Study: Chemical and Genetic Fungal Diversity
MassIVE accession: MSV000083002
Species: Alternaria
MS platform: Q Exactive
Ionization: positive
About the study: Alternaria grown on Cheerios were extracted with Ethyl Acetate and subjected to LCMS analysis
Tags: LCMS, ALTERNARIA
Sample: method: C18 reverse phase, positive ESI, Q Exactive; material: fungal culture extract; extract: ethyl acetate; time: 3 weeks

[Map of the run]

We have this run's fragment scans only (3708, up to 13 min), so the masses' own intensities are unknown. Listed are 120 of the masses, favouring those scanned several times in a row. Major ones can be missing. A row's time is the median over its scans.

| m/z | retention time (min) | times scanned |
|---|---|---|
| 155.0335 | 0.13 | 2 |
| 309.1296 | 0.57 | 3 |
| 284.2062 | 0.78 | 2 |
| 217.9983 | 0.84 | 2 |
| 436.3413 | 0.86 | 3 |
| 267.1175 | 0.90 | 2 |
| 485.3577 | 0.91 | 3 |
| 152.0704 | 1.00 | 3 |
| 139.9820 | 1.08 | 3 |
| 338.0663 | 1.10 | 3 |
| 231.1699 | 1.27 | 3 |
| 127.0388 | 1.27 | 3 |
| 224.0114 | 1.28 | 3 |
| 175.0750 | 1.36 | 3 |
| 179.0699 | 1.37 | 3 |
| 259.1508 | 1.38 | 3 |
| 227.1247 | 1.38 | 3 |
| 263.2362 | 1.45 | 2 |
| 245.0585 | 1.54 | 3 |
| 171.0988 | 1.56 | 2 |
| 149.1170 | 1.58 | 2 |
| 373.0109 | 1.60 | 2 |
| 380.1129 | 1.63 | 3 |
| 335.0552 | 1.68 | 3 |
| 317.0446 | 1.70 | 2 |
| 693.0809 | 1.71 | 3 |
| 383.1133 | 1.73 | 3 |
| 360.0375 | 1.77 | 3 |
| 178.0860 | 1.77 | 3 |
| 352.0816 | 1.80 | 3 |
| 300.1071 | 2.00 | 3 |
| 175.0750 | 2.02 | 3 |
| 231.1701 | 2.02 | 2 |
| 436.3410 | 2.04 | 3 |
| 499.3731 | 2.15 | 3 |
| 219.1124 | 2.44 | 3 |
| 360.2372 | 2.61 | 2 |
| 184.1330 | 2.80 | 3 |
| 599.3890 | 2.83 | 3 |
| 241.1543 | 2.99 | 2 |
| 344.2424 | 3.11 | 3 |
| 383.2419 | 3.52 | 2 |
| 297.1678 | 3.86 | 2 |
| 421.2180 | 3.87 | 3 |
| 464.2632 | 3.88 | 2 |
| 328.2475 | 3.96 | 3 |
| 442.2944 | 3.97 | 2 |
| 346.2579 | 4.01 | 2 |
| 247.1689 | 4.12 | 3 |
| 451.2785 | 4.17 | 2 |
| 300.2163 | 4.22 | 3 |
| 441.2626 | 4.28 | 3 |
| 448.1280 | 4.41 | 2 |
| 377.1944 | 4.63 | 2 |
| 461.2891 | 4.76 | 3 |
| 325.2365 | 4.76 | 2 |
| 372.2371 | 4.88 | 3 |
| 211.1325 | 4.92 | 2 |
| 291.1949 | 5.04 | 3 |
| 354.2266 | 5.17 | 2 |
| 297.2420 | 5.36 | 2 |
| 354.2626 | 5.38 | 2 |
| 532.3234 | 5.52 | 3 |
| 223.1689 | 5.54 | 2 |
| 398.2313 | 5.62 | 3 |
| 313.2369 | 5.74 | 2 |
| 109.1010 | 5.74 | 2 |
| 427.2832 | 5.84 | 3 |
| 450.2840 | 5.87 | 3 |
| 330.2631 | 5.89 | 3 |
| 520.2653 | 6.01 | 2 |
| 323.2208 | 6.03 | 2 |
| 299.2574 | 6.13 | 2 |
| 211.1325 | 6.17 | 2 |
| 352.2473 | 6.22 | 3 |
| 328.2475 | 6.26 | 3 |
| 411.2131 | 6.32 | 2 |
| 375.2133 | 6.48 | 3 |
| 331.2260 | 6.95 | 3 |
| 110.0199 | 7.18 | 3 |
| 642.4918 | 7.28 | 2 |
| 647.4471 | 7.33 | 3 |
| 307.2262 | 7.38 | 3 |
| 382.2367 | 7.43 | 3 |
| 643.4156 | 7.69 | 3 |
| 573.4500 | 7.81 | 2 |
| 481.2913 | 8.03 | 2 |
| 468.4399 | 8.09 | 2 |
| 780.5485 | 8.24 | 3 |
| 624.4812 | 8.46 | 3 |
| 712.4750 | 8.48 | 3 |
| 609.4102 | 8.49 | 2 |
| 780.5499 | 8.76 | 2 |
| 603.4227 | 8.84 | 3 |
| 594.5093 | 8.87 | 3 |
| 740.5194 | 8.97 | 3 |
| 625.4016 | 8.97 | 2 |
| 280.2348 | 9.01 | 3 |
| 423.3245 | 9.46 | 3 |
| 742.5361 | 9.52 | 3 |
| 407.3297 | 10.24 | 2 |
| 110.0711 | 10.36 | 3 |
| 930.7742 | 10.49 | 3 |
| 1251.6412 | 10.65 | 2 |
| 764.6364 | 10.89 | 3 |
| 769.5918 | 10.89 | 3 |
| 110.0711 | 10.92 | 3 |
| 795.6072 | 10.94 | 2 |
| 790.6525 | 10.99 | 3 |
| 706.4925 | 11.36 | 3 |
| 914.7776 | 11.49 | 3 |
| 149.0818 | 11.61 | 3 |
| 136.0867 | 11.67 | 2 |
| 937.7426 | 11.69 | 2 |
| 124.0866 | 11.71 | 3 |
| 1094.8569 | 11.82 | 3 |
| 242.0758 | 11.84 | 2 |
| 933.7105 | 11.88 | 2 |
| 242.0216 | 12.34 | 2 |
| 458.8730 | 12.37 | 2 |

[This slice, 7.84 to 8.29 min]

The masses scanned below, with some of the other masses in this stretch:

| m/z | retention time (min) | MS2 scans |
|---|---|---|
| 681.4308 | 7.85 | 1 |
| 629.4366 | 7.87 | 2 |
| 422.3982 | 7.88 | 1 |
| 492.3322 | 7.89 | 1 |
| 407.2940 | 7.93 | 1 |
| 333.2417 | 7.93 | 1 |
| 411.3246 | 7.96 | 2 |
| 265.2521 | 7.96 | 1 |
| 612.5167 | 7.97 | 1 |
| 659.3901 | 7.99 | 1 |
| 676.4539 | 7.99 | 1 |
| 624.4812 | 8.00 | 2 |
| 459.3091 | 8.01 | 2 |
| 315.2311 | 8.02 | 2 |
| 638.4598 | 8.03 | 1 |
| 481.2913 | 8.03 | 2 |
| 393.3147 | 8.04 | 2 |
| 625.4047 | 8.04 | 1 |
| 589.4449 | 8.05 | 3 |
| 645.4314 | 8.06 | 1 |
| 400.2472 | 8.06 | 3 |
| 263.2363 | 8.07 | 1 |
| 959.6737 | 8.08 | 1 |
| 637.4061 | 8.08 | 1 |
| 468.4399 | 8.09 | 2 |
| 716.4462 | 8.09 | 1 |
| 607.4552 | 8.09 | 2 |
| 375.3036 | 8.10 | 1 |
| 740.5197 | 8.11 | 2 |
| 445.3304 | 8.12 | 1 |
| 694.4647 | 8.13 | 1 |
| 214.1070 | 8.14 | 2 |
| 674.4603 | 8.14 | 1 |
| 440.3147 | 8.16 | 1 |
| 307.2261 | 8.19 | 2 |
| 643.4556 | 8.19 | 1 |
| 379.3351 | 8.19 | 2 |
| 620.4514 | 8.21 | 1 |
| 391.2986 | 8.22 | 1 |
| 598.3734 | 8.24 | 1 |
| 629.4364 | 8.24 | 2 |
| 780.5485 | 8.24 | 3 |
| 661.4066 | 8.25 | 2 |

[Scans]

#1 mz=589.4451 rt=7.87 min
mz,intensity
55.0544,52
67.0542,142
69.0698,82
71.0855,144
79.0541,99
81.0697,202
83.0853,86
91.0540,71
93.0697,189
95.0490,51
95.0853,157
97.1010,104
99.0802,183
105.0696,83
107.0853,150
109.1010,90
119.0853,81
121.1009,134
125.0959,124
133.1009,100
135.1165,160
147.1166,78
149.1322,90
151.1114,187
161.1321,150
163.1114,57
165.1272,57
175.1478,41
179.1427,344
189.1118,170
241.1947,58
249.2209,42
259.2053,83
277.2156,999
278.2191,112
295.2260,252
Composition C36H61O6+; not identified further.
Annotated peaks: m/z 295.2260 C18H31O3+; m/z 277.2156 C18H29O2+; m/z 259.2053 C18H27O+; m/z 249.2209 C17H29O+; m/z 241.1947 C18H25+; m/z 189.1118 C9H17O4+; m/z 179.1427 C12H19O+; m/z 175.1478 C13H19+; m/z 165.1272 C11H17O+; m/z 163.1114 C11H15O+; m/z 161.1321 C12H17+; m/z 151.1114 C10H15O+; m/z 149.1322 C11H17+; m/z 147.1166 C11H15+; m/z 135.1165 C10H15+; m/z 125.0959 C8H13O+; m/z 119.0853 C9H11+; m/z 109.1010 C8H13+; m/z 107.0853 C8H11+; m/z 105.0696 C8H9+; m/z 99.0802 C6H11O+; m/z 97.1010 C7H13+; m/z 95.0853 C7H11+; m/z 95.0490 C6H7O+; m/z 93.0697 C7H9+; m/z 91.0540 C7H7+; m/z 83.0853 C6H11+; m/z 81.0697 C6H9+; m/z 79.0541 C6H7+; m/z 71.0855 C5H11+; m/z 69.0698 C5H9+; m/z 67.0542 C5H7+; m/z 55.0544 C4H7+

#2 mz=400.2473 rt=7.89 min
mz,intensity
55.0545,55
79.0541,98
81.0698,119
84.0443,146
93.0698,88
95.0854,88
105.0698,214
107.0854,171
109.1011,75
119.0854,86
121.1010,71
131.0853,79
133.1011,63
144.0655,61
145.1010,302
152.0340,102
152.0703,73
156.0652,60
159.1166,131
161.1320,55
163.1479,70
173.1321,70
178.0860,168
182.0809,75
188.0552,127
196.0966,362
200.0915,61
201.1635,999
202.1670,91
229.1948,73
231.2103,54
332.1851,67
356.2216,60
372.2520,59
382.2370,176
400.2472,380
Tentative: Altersetin (C24H33NO4, [M+H]+), CC=CC=CC1C=CC2CC(C)CCC2C1(C)C(O)=C1C(=O)C(C(C)O)N=C1O, or a close isomer. The spectrum does not separate it from CC=CC=CC1C=CC2CC(C)CCC2C1(C)C(=O)c1c(O)[nH]c(C(C)O)c1O.
Annotated peaks: m/z 400.2472 C24H34NO4+ (precursor); m/z 382.2370 C24H32NO3+; m/z 332.1851 C19H26NO4+; m/z 201.1635 C15H21+; m/z 196.0966 C10H14NO3+; m/z 182.0809 C9H12NO3+; m/z 178.0860 C10H12NO2+; m/z 173.1321 C13H17+; m/z 163.1479 C12H19+; m/z 161.1320 C12H17+; m/z 159.1166 C12H15+; m/z 156.0652 C7H10NO3+; m/z 152.0703 C8H10NO2+; m/z 152.0340 C7H6NO3+; m/z 145.1010 C11H13+; m/z 131.0853 C10H11+; m/z 119.0854 C9H11+; m/z 109.1011 C8H13+; m/z 107.0854 C8H11+; m/z 105.0698 C8H9+; m/z 95.0854 C7H11+; m/z 93.0698 C7H9+; m/z 84.0443 C4H6NO+; m/z 81.0698 C6H9+; m/z 79.0541 C6H7+

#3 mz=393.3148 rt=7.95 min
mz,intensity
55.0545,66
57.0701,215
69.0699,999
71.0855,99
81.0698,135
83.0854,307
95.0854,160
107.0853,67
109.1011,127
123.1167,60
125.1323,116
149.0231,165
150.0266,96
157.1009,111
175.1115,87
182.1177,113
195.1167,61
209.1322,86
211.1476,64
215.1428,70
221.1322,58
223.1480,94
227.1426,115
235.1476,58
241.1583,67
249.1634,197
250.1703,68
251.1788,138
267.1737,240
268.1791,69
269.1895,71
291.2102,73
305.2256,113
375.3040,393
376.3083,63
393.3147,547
Composition C28H41O+; not identified further. Class: Steroids and steroid derivatives.
Annotated peaks: m/z 393.3147 C28H41O+ (precursor); m/z 375.3040 C28H39+; m/z 305.2256 C23H29+; m/z 291.2102 C22H27+; m/z 269.1895 C19H25O+; m/z 267.1737 C19H23O+; m/z 251.1788 C19H23+; m/z 249.1634 C19H21+; m/z 241.1583 C17H21O+; m/z 235.1476 C18H19+; m/z 227.1426 C16H19O+; m/z 223.1480 C17H19+; m/z 221.1322 C17H17+; m/z 215.1428 C15H19O+; m/z 211.1476 C16H19+; m/z 209.1322 C16H17+; m/z 195.1167 C15H15+; m/z 175.1115 C12H15O+; m/z 157.1009 C12H13+; m/z 125.1323 C9H17+; m/z 123.1167 C9H15+; m/z 109.1011 C8H13+; m/z 107.0853 C8H11+; m/z 95.0854 C7H11+; m/z 83.0854 C6H11+; m/z 81.0698 C6H9+; m/z 71.0855 C5H11+; m/z 69.0699 C5H9+; m/z 57.0701 C4H9+; m/z 55.0545 C4H7+

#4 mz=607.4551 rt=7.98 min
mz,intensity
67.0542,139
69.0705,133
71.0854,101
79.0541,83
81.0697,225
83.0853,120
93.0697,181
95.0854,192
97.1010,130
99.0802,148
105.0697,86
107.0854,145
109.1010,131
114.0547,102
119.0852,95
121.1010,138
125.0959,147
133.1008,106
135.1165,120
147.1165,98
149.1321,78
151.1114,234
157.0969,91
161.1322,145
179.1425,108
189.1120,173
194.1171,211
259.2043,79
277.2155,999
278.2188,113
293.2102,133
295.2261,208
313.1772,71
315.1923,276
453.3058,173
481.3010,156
Likely formula C36H62O7 ([M+H]+, ion C36H63O7+). Class: Fatty Acyls. Another ion of the same compound would help confirm this.
Annotated peaks: m/z 295.2261 C18H31O3+; m/z 293.2102 C18H29O3+; m/z 277.2155 C18H29O2+; m/z 259.2043 C18H27O+; m/z 189.1120 C9H17O4+; m/z 179.1425 C12H19O+; m/z 161.1322 C12H17+; m/z 151.1114 C10H15O+; m/z 149.1321 C11H17+; m/z 147.1165 C11H15+; m/z 135.1165 C10H15+; m/z 125.0959 C8H13O+; m/z 119.0852 C9H11+; m/z 109.1010 C8H13+; m/z 107.0854 C8H11+; m/z 105.0697 C8H9+; m/z 99.0802 C6H11O+; m/z 97.1010 C7H13+; m/z 95.0854 C7H11+; m/z 93.0697 C7H9+; m/z 83.0853 C6H11+; m/z 81.0697 C6H9+; m/z 79.0541 C6H7+; m/z 71.0854 C5H11+; m/z 69.0705 C5H9+; m/z 67.0542 C5H7+

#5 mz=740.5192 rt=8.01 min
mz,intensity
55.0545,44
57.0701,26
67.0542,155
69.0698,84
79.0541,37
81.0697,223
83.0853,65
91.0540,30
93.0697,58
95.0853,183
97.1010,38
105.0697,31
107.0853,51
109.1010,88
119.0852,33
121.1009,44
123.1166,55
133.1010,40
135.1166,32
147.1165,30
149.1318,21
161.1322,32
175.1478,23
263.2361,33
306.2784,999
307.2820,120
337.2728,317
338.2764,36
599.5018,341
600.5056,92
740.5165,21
Lipid: PE 36:4 (C41H74NO8P, [M+H]+). Only the total of carbons and double bonds is known.
Annotated peaks: m/z 740.5165 C41H75NO8P+ (precursor); m/z 599.5018 C39H67O4+; m/z 337.2728 C21H37O3+; m/z 306.2784 C20H36NO+; m/z 123.1166 C9H15+; m/z 109.1010 C8H13+; m/z 107.0853 C8H11+; m/z 95.0853 C7H11+; m/z 93.0697 C7H9+; m/z 83.0853 C6H11+; m/z 81.0697 C6H9+; m/z 69.0698 C5H9+; m/z 67.0542 C5H7+; m/z 55.0545 C4H7+

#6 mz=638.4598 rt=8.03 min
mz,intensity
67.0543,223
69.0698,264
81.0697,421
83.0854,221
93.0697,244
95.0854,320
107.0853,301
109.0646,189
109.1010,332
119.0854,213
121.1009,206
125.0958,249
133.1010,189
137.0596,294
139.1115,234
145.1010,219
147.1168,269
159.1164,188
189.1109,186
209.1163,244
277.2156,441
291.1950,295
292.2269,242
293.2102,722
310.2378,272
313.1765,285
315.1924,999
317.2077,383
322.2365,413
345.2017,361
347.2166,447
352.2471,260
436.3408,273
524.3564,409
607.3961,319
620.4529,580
Small ions: 159.1164 C12H15+, 147.1168 C11H15+, 145.1010 C11H13+, 139.1115 C9H15O+, 137.0596 C8H9O2+, 125.0958 C8H13O+, 119.0854 C9H11+, 109.1010 C8H13+, 109.0646 C7H9O+, 107.0853 C8H11+, 95.0854 C7H11+, 93.0697 C7H9+, 83.0854 C6H11+, 81.0697 C6H9+, 69.0698 C5H9+, 67.0543 C5H7+. No confident formula. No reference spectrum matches.

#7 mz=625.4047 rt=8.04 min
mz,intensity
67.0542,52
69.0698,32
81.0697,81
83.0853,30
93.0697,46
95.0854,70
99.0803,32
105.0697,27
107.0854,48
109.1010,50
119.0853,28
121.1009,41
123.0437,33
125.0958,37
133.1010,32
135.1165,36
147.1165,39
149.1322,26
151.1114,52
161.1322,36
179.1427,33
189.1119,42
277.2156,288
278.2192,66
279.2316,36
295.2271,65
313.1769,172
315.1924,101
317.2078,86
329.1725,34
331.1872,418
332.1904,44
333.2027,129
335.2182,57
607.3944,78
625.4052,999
Tentative composition C36H58NaO7+. Another ion of the same compound would help confirm this.
Annotated peaks: m/z 625.4052 C36H58NaO7+ (precursor); m/z 607.3944 C36H56NaO6+; m/z 335.2182 C18H32NaO4+; m/z 333.2027 C18H30NaO4+; m/z 331.1872 C18H28NaO4+; m/z 329.1725 C18H26NaO4+; m/z 317.2078 C18H30NaO3+; m/z 315.1924 C18H28NaO3+; m/z 313.1769 C18H26NaO3+; m/z 295.2271 C18H31O3+; m/z 279.2316 C18H31O2+; m/z 277.2156 C18H29O2+; m/z 189.1119 C9H17O4+; m/z 179.1427 C12H19O+; m/z 161.1322 C12H17+; m/z 151.1114 C10H15O+; m/z 149.1322 C11H17+; m/z 147.1165 C11H15+; m/z 135.1165 C10H15+; m/z 125.0958 C8H13O+; m/z 123.0437 C7H7O2+; m/z 119.0853 C9H11+; m/z 109.1010 C8H13+; m/z 107.0854 C8H11+; m/z 105.0697 C8H9+; m/z 99.0803 C6H11O+; m/z 95.0854 C7H11+; m/z 93.0697 C7H9+; m/z 83.0853 C6H11+; m/z 81.0697 C6H9+; m/z 69.0698 C5H9+; m/z 67.0542 C5H7+

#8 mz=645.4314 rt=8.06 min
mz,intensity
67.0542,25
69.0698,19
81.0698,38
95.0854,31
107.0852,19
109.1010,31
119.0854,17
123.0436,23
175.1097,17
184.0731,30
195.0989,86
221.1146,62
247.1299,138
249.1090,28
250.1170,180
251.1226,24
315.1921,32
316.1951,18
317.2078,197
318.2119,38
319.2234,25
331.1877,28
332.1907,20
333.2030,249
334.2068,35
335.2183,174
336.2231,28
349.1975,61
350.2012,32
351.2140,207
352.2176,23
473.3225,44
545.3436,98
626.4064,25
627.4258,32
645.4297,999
Likely formula C36H62O8 ([M+Na]+, ion C36H62NaO8+).
Possible structures for C36H62O8 [M+Na]+ (probability): CCCCCC1OC1CC1OC1CCCCCCCC(=O)OOC(=O)CCCCCCCC1OC1CC1OC1CCCCC (in silico) (0.07); CCCCCC(=CCC=CCCCCCCCC(=O)OC(CCCCCCC=CCC=C(CCCCC)OO)C(=O)O)OO (0.05); CCCCCC(C=CC=CCCCCCCCC(=O)OOC(=O)CCCCCCCC=CC=CC(CCCCC)OO)OO (in silico) (0.03); other (0.85)
Annotated peaks: m/z 645.4297 C36H62NaO8+ (precursor); m/z 545.3436 C30H50NaO7+; m/z 473.3225 C27H46NaO5+; m/z 351.2140 C18H32NaO5+; m/z 349.1975 C18H30NaO5+; m/z 335.2183 C18H32NaO4+; m/z 333.2030 C18H30NaO4+; m/z 331.1877 C18H28NaO4+; m/z 319.2234 C18H32NaO3+; m/z 317.2078 C18H30NaO3+; m/z 315.1921 C18H28NaO3+; m/z 249.1090 C12H18NaO4+; m/z 247.1299 C13H20NaO3+; m/z 221.1146 C11H18NaO3+; m/z 195.0989 C9H16NaO3+; m/z 175.1097 C10H16NaO+; m/z 123.0436 C7H7O2+; m/z 119.0854 C9H11+; m/z 109.1010 C8H13+; m/z 107.0852 C8H11+; m/z 95.0854 C7H11+; m/z 81.0698 C6H9+; m/z 69.0698 C5H9+; m/z 67.0542 C5H7+

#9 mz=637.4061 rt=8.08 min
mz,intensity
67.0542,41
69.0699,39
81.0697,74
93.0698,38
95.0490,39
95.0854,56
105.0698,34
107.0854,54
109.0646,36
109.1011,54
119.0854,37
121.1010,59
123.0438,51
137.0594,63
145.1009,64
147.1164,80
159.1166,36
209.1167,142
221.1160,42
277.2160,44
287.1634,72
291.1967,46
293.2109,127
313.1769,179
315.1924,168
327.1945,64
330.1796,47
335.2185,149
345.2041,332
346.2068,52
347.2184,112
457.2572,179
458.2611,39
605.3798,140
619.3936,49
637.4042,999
Likely formula C37H58O7 ([M+Na]+, ion C37H58NaO7+). This scan alone may not settle the call.
Annotated peaks: m/z 637.4042 C37H58NaO7+ (precursor); m/z 619.3936 C37H56NaO6+; m/z 605.3798 C36H54NaO6+; m/z 457.2572 C27H37O6+; m/z 347.2184 C19H32NaO4+; m/z 345.2041 C19H30NaO4+; m/z 335.2185 C18H32NaO4+; m/z 330.1796 C18H27NaO4+•; m/z 327.1945 C21H27O3+; m/z 315.1924 C18H28NaO3+; m/z 313.1769 C18H26NaO3+; m/z 293.2109 C18H29O3+; m/z 287.1634 C18H23O3+; m/z 277.2160 C18H29O2+; m/z 221.1160 C13H17O3+; m/z 209.1167 C12H17O3+; m/z 159.1166 C12H15+; m/z 147.1164 C11H15+; m/z 145.1009 C11H13+; m/z 137.0594 C8H9O2+; m/z 123.0438 C7H7O2+; m/z 119.0854 C9H11+; m/z 109.1011 C8H13+; m/z 109.0646 C7H9O+; m/z 107.0854 C8H11+; m/z 105.0698 C8H9+; m/z 95.0854 C7H11+; m/z 95.0490 C6H7O+; m/z 93.0698 C7H9+; m/z 81.0697 C6H9+; m/z 69.0699 C5H9+; m/z 67.0542 C5H7+

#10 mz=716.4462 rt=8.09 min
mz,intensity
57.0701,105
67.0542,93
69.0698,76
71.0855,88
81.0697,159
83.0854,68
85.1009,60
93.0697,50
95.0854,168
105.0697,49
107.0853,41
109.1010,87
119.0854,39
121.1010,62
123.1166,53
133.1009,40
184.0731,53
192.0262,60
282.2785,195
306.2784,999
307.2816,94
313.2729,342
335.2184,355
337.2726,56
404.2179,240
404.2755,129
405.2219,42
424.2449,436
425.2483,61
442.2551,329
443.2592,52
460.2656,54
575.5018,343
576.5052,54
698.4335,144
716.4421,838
Small ions: 123.1166 C9H15+, 109.1010 C8H13+, 95.0854 C7H11+, 93.0697 C7H9+, 85.1009 C6H13+, 83.0854 C6H11+, 81.0697 C6H9+, 71.0855 C5H11+, 69.0698 C5H9+, 67.0542 C5H7+, 57.0701 C4H9+. No confident formula. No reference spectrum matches.

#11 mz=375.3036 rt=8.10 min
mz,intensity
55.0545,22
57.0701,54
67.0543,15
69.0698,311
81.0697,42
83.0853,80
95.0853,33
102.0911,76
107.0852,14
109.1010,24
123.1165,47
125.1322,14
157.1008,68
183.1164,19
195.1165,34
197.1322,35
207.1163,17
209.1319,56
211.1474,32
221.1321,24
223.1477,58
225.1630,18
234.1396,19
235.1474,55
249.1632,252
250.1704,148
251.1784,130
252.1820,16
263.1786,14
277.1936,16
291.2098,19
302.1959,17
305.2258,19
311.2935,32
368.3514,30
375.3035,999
Composition C28H39+; not identified further.
Annotated peaks: m/z 375.3035 C28H39+ (precursor); m/z 305.2258 C23H29+; m/z 291.2098 C22H27+; m/z 277.1936 C21H25+; m/z 263.1786 C20H23+; m/z 251.1784 C19H23+; m/z 250.1704 C19H22+•; m/z 249.1632 C19H21+; m/z 235.1474 C18H19+; m/z 225.1630 C17H21+; m/z 223.1477 C17H19+; m/z 221.1321 C17H17+; m/z 211.1474 C16H19+; m/z 209.1319 C16H17+; m/z 207.1163 C16H15+; m/z 197.1322 C15H17+; m/z 195.1165 C15H15+; m/z 183.1164 C14H15+; m/z 157.1008 C12H13+; m/z 125.1322 C9H17+; m/z 123.1165 C9H15+; m/z 109.1010 C8H13+; m/z 107.0852 C8H11+; m/z 95.0853 C7H11+; m/z 83.0853 C6H11+; m/z 81.0697 C6H9+; m/z 69.0698 C5H9+; m/z 67.0543 C5H7+; m/z 57.0701 C4H9+; m/z 55.0545 C4H7+

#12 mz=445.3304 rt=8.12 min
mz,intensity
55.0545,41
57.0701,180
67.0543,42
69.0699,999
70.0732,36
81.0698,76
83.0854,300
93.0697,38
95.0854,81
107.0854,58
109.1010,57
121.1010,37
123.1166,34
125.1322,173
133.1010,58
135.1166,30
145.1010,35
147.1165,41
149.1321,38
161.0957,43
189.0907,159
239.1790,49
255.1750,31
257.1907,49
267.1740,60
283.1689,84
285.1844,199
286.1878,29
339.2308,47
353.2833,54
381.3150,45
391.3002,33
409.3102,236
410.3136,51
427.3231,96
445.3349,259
Composition C28H45O4+; not identified further.
Annotated peaks: m/z 445.3349 C28H45O4+ (precursor); m/z 409.3102 C28H41O2+; m/z 381.3150 C27H41O+; m/z 353.2833 C25H37O+; m/z 285.1844 C19H25O2+; m/z 239.1790 C18H23+; m/z 189.0907 C12H13O2+; m/z 161.0957 C11H13O+; m/z 147.1165 C11H15+; m/z 125.1322 C9H17+; m/z 109.1010 C8H13+; m/z 107.0854 C8H11+; m/z 95.0854 C7H11+; m/z 83.0854 C6H11+; m/z 81.0698 C6H9+; m/z 69.0699 C5H9+; m/z 67.0543 C5H7+; m/z 57.0701 C4H9+; m/z 55.0545 C4H7+

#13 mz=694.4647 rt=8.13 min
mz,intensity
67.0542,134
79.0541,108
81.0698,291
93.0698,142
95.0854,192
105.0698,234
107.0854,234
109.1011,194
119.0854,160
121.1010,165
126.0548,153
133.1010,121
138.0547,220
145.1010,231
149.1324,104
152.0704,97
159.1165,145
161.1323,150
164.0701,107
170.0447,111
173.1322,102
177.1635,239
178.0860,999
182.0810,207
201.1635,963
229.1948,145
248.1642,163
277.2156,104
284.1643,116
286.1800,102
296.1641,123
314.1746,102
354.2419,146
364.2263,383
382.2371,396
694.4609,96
Small ions: 173.1322 C13H17+, 170.0447 C7H8NO4+, 161.1323 C12H17+, 159.1165 C12H15+, 152.0704 C8H10NO2+, 149.1324 C11H17+, 145.1010 C11H13+, 138.0547 C7H8NO2+, 126.0548 C6H8NO2+, 119.0854 C9H11+, 109.1011 C8H13+, 107.0854 C8H11+, 105.0698 C8H9+, 95.0854 C7H11+, 93.0698 C7H9+, 81.0698 C6H9+, 79.0541 C6H7+, 67.0542 C5H7+. Tentative formulas, best first: C42H64NO7+ 0.09. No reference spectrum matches.

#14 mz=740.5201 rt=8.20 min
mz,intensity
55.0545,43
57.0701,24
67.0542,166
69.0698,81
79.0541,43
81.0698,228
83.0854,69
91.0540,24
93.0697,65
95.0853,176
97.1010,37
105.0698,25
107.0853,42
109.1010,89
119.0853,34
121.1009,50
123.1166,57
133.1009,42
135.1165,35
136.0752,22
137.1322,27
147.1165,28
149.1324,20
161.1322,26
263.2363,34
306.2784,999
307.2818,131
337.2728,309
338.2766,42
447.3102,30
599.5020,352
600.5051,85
Fragments are those of a phosphatidylethanolamine. Mass fits PE 36:4, C41H74NO8P, as [M+H]+.
Annotated peaks: m/z 599.5020 C39H67O4+; m/z 337.2728 C21H37O3+; m/z 306.2784 C20H36NO+; m/z 123.1166 C9H15+; m/z 109.1010 C8H13+; m/z 107.0853 C8H11+; m/z 95.0853 C7H11+; m/z 93.0697 C7H9+; m/z 83.0854 C6H11+; m/z 81.0698 C6H9+; m/z 79.0541 C6H7+; m/z 69.0698 C5H9+; m/z 67.0542 C5H7+; m/z 55.0545 C4H7+

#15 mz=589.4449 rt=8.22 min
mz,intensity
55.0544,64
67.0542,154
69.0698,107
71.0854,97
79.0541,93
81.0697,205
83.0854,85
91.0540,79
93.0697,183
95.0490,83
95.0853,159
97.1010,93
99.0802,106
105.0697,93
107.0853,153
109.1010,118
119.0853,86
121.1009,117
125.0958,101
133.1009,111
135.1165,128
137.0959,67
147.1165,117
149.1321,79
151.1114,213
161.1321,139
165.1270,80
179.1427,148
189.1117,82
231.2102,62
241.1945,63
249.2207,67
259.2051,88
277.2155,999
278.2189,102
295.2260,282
Composition C36H61O6+; not identified further.
Annotated peaks: m/z 295.2260 C18H31O3+; m/z 277.2155 C18H29O2+; m/z 259.2051 C18H27O+; m/z 249.2207 C17H29O+; m/z 241.1945 C18H25+; m/z 231.2102 C17H27+; m/z 189.1117 C9H17O4+; m/z 179.1427 C12H19O+; m/z 165.1270 C11H17O+; m/z 161.1321 C12H17+; m/z 151.1114 C10H15O+; m/z 149.1321 C11H17+; m/z 147.1165 C11H15+; m/z 137.0959 C9H13O+; m/z 135.1165 C10H15+; m/z 125.0958 C8H13O+; m/z 119.0853 C9H11+; m/z 109.1010 C8H13+; m/z 107.0853 C8H11+; m/z 105.0697 C8H9+; m/z 99.0802 C6H11O+; m/z 97.1010 C7H13+; m/z 95.0853 C7H11+; m/z 95.0490 C6H7O+; m/z 93.0697 C7H9+; m/z 91.0540 C7H7+; m/z 83.0854 C6H11+; m/z 81.0697 C6H9+; m/z 79.0541 C6H7+; m/z 71.0854 C5H11+; m/z 69.0698 C5H9+; m/z 67.0542 C5H7+; m/z 55.0544 C4H7+

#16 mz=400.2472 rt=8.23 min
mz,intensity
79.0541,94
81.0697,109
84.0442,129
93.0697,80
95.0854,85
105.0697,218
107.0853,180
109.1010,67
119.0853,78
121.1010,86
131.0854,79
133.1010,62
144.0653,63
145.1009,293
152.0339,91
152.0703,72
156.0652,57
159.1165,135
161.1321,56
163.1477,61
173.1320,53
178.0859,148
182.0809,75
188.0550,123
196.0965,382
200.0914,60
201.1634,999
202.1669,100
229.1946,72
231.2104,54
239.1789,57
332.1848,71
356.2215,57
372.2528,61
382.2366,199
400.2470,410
Level 3: C24H33NO4 | [M+H]+ | Altersetin or isomer | CC=CC=CC1C=CC2CC(C)CCC2C1(C)C(O)=C1C(=O)C(C(C)O)N=C1O Ambiguous: CC=CC=CC1C=CC2CC(C)CCC2C1(C)C(=O)c1c(O)[nH]c(C(C)O)c1O fits too. Class: Organoheterocyclic compounds > Pyrrolines.
Annotated peaks: m/z 400.2470 C24H34NO4+ (precursor); m/z 382.2366 C24H32NO3+; m/z 332.1848 C19H26NO4+; m/z 201.1634 C15H21+; m/z 196.0965 C10H14NO3+; m/z 182.0809 C9H12NO3+; m/z 178.0859 C10H12NO2+; m/z 173.1320 C13H17+; m/z 163.1477 C12H19+; m/z 161.1321 C12H17+; m/z 159.1165 C12H15+; m/z 156.0652 C7H10NO3+; m/z 152.0703 C8H10NO2+; m/z 152.0339 C7H6NO3+; m/z 145.1009 C11H13+; m/z 131.0854 C10H11+; m/z 119.0853 C9H11+; m/z 109.1010 C8H13+; m/z 107.0853 C8H11+; m/z 105.0697 C8H9+; m/z 95.0854 C7H11+; m/z 93.0697 C7H9+; m/z 84.0442 C4H6NO+; m/z 81.0697 C6H9+; m/z 79.0541 C6H7+

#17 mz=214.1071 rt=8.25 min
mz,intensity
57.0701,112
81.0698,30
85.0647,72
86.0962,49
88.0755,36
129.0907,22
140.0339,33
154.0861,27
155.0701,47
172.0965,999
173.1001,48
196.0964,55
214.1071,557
Composition C10H16NO4+; not identified further.
Annotated peaks: m/z 214.1071 C10H16NO4+ (precursor); m/z 196.0964 C10H14NO3+; m/z 172.0965 C8H14NO3+; m/z 155.0701 C8H11O3+; m/z 86.0962 C5H12N+; m/z 85.0647 C5H9O+; m/z 57.0701 C4H9+

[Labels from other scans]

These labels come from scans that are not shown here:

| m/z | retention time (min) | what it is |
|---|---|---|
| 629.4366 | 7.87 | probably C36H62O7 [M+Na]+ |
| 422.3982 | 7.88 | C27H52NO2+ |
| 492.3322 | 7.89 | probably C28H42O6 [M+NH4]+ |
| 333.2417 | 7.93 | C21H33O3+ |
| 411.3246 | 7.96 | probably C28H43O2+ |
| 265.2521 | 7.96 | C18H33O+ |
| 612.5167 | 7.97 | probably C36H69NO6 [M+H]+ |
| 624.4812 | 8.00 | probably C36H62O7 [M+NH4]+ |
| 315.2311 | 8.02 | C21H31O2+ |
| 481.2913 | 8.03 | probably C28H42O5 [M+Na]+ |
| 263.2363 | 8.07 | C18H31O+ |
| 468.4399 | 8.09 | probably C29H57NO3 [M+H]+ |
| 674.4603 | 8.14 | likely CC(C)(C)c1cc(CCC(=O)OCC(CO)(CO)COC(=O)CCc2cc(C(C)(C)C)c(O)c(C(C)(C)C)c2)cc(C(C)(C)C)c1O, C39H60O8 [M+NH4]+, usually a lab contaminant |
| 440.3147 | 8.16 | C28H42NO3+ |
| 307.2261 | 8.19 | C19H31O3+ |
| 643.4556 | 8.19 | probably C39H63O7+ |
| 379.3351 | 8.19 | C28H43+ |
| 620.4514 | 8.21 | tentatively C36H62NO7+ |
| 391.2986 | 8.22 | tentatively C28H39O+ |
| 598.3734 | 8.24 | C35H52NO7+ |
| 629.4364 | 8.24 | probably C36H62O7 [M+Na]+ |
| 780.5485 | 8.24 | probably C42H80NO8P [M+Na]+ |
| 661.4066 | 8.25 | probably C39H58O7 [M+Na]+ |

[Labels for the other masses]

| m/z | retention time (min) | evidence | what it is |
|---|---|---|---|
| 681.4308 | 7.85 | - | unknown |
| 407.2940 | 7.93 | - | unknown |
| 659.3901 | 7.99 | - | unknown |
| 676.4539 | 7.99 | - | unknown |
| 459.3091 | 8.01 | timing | probably [M+H]+ of the molecule that gives 481.2913 (C28H42O5) |
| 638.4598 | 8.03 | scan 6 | unknown |
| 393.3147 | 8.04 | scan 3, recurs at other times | C28H41O+ (perhaps background, or a peak's tail) |
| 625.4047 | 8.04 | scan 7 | tentatively C36H58NaO7+ |
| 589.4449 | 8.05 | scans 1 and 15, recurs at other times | C36H61O6+ (perhaps background, or a peak's tail) |
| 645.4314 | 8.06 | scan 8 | probably C36H62O8 [M+Na]+ |
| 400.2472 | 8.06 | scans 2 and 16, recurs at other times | tentatively Altersetin or an isomer, C24H33NO4 [M+H]+ (perhaps background, or a peak's tail) |
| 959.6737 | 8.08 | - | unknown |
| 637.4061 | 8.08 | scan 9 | probably C37H58O7 [M+Na]+ |
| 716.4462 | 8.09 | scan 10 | unknown |
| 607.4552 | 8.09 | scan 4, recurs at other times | probably C36H62O7 [M+H]+ (perhaps background, or a peak's tail) |
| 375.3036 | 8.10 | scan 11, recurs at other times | C28H39+ (perhaps background, or a peak's tail) |
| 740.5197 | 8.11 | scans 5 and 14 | PE 36:4, C41H74NO8P [M+H]+ |
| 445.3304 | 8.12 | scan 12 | C28H45O4+ |
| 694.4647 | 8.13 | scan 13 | unknown |
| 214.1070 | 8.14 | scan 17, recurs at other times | C10H16NO4+ (perhaps background, or a peak's tail) |

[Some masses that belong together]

- At 8.03 min, 2 masses probably come from one molecule, C28H42O5: 481.2913 [M+Na]+ and 459.3091 [M+H]+.